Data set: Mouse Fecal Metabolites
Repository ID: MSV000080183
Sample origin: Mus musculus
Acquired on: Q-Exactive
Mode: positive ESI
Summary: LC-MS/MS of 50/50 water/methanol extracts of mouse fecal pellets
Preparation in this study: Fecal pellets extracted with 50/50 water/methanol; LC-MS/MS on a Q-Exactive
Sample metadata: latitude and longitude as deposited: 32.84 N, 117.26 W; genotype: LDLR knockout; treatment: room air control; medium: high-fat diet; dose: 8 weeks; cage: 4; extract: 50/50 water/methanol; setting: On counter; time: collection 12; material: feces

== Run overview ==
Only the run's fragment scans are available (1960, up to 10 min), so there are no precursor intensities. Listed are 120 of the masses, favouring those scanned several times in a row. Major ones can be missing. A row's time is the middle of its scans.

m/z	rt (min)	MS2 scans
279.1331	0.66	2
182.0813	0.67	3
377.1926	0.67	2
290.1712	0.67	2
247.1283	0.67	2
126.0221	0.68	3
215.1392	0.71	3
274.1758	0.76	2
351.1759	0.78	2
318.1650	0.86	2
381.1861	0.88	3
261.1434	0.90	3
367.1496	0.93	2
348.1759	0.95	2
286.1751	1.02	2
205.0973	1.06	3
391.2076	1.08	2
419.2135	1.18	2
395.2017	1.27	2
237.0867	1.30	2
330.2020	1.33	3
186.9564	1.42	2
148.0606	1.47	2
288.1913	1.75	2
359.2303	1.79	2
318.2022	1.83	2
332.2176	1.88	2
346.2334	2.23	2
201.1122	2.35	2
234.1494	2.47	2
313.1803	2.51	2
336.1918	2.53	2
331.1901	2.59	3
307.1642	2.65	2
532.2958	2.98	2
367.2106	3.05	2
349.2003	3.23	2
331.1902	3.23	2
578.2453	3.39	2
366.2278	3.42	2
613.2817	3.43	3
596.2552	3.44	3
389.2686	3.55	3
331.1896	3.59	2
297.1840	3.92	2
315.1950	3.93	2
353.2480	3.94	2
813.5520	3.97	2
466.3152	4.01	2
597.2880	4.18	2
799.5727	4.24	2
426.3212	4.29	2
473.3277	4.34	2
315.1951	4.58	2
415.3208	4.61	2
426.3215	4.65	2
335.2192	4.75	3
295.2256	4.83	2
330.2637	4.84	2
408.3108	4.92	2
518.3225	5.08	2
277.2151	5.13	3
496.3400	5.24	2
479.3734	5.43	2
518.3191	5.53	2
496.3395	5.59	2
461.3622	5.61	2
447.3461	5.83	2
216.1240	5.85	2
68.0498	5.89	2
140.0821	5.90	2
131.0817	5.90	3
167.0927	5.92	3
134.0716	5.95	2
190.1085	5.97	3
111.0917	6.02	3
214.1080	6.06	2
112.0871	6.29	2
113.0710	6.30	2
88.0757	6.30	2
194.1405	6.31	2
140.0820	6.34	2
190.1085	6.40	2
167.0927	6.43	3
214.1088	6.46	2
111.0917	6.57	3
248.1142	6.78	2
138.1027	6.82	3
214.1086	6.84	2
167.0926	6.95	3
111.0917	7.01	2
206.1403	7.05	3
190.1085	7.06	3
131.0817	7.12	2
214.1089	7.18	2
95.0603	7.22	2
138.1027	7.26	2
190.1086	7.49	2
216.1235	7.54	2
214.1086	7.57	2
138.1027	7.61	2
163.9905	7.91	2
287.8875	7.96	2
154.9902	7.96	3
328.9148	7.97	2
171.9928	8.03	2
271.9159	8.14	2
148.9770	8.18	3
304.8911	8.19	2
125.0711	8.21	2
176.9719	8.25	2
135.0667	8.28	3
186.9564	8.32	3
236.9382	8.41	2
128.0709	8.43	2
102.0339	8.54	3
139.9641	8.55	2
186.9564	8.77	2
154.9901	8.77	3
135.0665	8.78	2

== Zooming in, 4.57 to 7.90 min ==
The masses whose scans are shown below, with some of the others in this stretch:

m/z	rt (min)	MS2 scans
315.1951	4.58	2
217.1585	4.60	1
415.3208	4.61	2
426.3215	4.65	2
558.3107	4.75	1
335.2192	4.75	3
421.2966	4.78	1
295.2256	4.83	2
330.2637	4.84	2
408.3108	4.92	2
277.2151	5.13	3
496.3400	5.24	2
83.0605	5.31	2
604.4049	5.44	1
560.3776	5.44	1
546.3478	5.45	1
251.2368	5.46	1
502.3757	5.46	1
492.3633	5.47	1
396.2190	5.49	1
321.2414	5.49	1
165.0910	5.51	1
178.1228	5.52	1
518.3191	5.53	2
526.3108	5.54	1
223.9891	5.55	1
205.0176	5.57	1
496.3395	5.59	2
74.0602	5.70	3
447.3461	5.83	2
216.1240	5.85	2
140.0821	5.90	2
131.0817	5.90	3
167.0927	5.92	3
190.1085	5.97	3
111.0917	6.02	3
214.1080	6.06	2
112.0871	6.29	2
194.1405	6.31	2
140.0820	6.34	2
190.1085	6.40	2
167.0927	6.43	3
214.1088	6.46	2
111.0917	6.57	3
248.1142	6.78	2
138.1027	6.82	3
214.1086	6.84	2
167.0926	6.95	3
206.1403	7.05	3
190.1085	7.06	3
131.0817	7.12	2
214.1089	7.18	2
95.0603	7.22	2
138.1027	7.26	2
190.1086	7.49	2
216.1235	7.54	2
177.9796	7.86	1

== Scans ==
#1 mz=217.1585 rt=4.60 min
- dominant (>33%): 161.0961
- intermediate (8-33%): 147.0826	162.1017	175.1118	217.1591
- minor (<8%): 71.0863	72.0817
Ion formula C15H21O+; adduct and structure open. A better scan would help confirm this.

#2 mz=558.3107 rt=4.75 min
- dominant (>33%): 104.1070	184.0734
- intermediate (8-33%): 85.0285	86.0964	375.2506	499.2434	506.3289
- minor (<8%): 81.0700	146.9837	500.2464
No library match. Formula: undetermined. Small ions: 104.1070 C5H14NO+, 86.0964 C5H12N+, 85.0285 C4H5O2+, 81.0700 C6H9+. Possible markers: 104.1070 (choline).

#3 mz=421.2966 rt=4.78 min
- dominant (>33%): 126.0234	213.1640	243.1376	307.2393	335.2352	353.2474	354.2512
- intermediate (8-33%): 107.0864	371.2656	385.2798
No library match. Formula: undetermined. Small ions: 107.0864 C8H11+.

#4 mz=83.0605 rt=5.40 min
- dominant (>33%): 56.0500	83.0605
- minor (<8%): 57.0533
Ion C4H7N2+, likely [M+H]+ of C4H6N2; structure open.
Structure candidates for C4H6N2 [M+H]+, most likely first:
- Fomepizole, Cc1cn[nH]c1 (29%)
- 4-methylimidazole, Cc1cnc[nH]1 (8%)
- 1-Methylimidazole, Cn1ccnc1 (8%)
- 2-Methylimidazole, Cc1ncc[nH]1 (4%)
- other (51%)

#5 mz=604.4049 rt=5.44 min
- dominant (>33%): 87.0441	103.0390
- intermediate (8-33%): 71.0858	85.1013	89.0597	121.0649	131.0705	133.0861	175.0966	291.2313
[M+NH4]+ of C31H54O10; a weak lead is CCCCCCCCCc1ccc(OCCOCCOCCOCCOCCOCCOCCOCC(=O)O)cc1 or something close to it. Likely class: Phenol ethers.
Structure candidates for C31H54O10 [M+NH4]+, most likely first:
- CCCCCCCCCc1ccc(OCCOCCOCCOCCOCCOCCOCCOCC(=O)O)cc1 (39%)
- CCC(C)CCC(CC)c1ccc(OCCOCCOCCOCCOCCOCCOCCOCC(=O)O)cc1 (5%)
- CCCCCCC(C)(C)c1ccc(OCCOCCOCCOCCOCCOCCOCCOCC(=O)O)cc1 (in silico) (3%)
- other (53%)

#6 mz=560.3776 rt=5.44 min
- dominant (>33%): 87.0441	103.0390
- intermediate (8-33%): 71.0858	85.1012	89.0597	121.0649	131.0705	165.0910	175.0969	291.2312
[M+NH4]+ of C29H50O9; a weak lead is CCCCCCCCCc1ccc(OCCOCCOCCOCCOCCOCCOCC(=O)O)cc1 or something close to it.
Structure candidates for C29H50O9 [M+NH4]+, most likely first:
- CCCCCCCCCc1ccc(OCCOCCOCCOCCOCCOCCOCC(=O)O)cc1 (36%)
- CCC(C)CCC(CC)c1ccc(OCCOCCOCCOCCOCCOCCOCC(=O)O)cc1 (8%)
- other (56%)

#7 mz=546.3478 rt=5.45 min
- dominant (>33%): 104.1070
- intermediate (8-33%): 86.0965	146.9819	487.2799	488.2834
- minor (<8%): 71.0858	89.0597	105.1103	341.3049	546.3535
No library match. Formula: undetermined. Small ions: 104.1070 C5H14NO+, 86.0965 C5H12N+. Possible markers: 104.1070 (choline).

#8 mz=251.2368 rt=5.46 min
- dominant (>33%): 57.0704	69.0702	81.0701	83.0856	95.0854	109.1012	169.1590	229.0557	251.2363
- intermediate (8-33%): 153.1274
Ion C17H31O+, likely [M+H]+ of C17H30O; structure open. Likely class: Organooxygen compounds.
Structure candidates for C17H30O [M+H]+, most likely first:
- CCCCCCCCC(=O)C=CC1CCCCC1 (in silico) (11%)
- other (89%)

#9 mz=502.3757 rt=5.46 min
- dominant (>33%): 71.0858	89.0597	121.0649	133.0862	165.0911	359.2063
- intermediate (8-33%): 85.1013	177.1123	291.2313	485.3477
Ion C27H52NO7+, likely [M+NH4]+ of C27H48O7; structure open. Likely class: Benzene and substituted derivatives.
Structure candidates for C27H48O7 [M+NH4]+, most likely first:
- CCCCCCC(C)(C)c1ccc(OCCOCCOCCOCCOCCOCCO)cc1 (21%)
- CCCCCCCCCc1ccc(OCCOCCOCCOCCOCCOCCO)cc1 (14%)
- other (65%)

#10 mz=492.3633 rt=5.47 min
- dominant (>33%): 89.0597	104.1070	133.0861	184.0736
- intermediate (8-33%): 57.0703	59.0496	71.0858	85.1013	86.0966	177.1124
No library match. Formula: undetermined. Small ions: 133.0861 C6H13O3+, 104.1070 C5H14NO+, 89.0597 C4H9O2+, 59.0496 C3H7O+, 57.0703 C4H9+. Possible markers: 133.0861 (polyethylene glycol unit), 104.1070 (choline), 89.0597 (polyethylene glycol unit).

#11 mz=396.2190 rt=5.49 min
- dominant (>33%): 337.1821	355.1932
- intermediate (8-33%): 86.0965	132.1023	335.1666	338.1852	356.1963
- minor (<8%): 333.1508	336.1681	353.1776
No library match. Ranked ion formulas (unconfirmed): C21H34NO4S+, score 0.52. The first would be C21H33NO4S as [M+H]+. Small ions: 132.1023 C6H14NO2+, 86.0965 C5H12N+.

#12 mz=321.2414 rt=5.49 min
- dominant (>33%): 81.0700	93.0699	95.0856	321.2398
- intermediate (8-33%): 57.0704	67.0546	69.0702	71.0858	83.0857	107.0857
Ion C18H34NaO3+, likely [M+Na]+ of C18H34O3; structure open. Likely class: Fatty Acyls. Another ion of the same compound would help confirm this.

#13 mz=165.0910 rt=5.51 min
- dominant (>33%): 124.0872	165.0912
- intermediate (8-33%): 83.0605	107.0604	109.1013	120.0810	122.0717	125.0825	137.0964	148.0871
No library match. Formula: undetermined. Mass differences fit CO to 137.0964. Small ions: 137.0964 C9H13O+, 120.0810 C8H10N+, 109.1013 C8H13+, 107.0604 C6H7N2+. Possible markers: 120.0810 (phenylalanine immonium).

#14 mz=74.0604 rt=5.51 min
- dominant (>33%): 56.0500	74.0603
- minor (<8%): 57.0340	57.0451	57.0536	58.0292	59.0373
Ion C3H8NO+, likely [M+H]+ of C3H7NO; structure open.
Structure candidates for C3H7NO [M+H]+, most likely first:
- Aminoacetone, CC(=O)CN (42%)
- Acetone oxime, CC(C)=NO (6%)
- N-Methylacetamide, CNC(C)=O (3%)
- 3-Aminopropanal, NCCC=O (3%)
- other (46%)

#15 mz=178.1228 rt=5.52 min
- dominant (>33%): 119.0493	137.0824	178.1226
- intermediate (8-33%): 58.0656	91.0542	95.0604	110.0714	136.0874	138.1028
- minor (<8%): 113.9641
Ion formula C11H16NO+; adduct and structure open.

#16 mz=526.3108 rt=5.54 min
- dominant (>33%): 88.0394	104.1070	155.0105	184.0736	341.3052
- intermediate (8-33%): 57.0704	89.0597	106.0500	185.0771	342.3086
Tentatively the lipid LPS 18:0 (C24H48NO9P, [M+H]+). A better scan would help confirm this.

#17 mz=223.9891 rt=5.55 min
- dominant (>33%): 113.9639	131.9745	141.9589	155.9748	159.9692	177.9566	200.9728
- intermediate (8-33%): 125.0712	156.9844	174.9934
Reads as inorganic or metal-containing ion.

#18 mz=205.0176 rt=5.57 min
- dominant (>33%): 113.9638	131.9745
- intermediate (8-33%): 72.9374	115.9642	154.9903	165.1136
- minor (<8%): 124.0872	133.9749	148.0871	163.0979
Reads as iron adduct ion (FeC7H9N4+).

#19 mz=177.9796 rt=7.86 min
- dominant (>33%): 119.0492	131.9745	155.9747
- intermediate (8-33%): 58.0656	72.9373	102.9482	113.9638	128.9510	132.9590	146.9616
Reads as inorganic or metal-containing ion.

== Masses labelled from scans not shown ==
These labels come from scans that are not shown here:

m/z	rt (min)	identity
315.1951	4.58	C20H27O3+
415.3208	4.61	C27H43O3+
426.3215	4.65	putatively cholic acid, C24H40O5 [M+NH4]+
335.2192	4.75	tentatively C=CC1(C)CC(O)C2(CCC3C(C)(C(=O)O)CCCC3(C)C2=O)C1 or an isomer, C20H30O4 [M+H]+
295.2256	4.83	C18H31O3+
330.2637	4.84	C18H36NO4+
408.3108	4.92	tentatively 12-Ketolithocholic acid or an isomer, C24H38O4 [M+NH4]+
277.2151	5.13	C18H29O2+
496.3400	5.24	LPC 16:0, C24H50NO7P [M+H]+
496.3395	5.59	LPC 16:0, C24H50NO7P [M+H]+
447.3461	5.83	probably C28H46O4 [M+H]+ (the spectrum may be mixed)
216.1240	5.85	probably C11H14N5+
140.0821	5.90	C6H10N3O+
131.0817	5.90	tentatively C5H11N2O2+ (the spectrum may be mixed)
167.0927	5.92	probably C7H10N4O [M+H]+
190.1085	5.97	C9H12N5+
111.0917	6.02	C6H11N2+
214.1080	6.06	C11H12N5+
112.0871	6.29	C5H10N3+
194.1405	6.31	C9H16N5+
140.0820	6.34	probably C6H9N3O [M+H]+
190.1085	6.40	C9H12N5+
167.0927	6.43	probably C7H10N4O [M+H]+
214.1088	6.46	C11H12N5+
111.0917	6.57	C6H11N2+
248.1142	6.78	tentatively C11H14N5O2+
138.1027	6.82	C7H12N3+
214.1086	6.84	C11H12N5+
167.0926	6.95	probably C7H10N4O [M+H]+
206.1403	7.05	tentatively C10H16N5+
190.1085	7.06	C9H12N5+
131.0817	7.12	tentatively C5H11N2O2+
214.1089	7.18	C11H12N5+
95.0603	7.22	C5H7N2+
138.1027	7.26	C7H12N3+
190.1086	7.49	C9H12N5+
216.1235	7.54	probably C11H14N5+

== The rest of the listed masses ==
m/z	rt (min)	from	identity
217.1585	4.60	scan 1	probably C15H21O+
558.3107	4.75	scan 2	unlabelled
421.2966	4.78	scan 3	unlabelled
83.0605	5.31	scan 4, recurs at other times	probably C4H6N2 [M+H]+ (perhaps background, or a peak's tail)
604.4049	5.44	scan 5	tentatively CCCCCCCCCc1ccc(OCCOCCOCCOCCOCCOCCOCCOCC(=O)O)cc1 or an isomer, C31H54O10 [M+NH4]+, usually a lab contaminant
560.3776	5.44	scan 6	tentatively CCCCCCCCCc1ccc(OCCOCCOCCOCCOCCOCCOCC(=O)O)cc1 or an isomer, C29H50O9 [M+NH4]+, usually a lab contaminant
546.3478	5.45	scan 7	unlabelled
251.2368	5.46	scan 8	probably C17H30O [M+H]+
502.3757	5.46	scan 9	probably C27H48O7 [M+NH4]+
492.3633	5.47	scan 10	unlabelled
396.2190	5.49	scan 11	unlabelled
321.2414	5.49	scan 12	probably C18H34O3 [M+Na]+
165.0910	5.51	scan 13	unlabelled
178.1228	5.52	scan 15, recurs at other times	probably C11H16NO+ (perhaps background, or a peak's tail)
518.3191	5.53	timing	probably [M+Na]+ of the molecule that gives 496.3395 (LPC 16:0)
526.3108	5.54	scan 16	tentatively LPS 18:0, C24H48NO9P [M+H]+
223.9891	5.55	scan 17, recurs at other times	probably an inorganic or metal-containing ion (perhaps background, or a peak's tail)
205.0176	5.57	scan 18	probably an iron adduct ion
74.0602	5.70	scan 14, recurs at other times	probably C3H7NO [M+H]+ (perhaps background, or a peak's tail)
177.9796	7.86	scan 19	probably an inorganic or metal-containing ion

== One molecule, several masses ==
- At 5.59 min, 2 masses probably come from one molecule, LPC 16:0 (C24H50NO7P): 496.3395 [M+H]+ and 518.3191 [M+Na]+.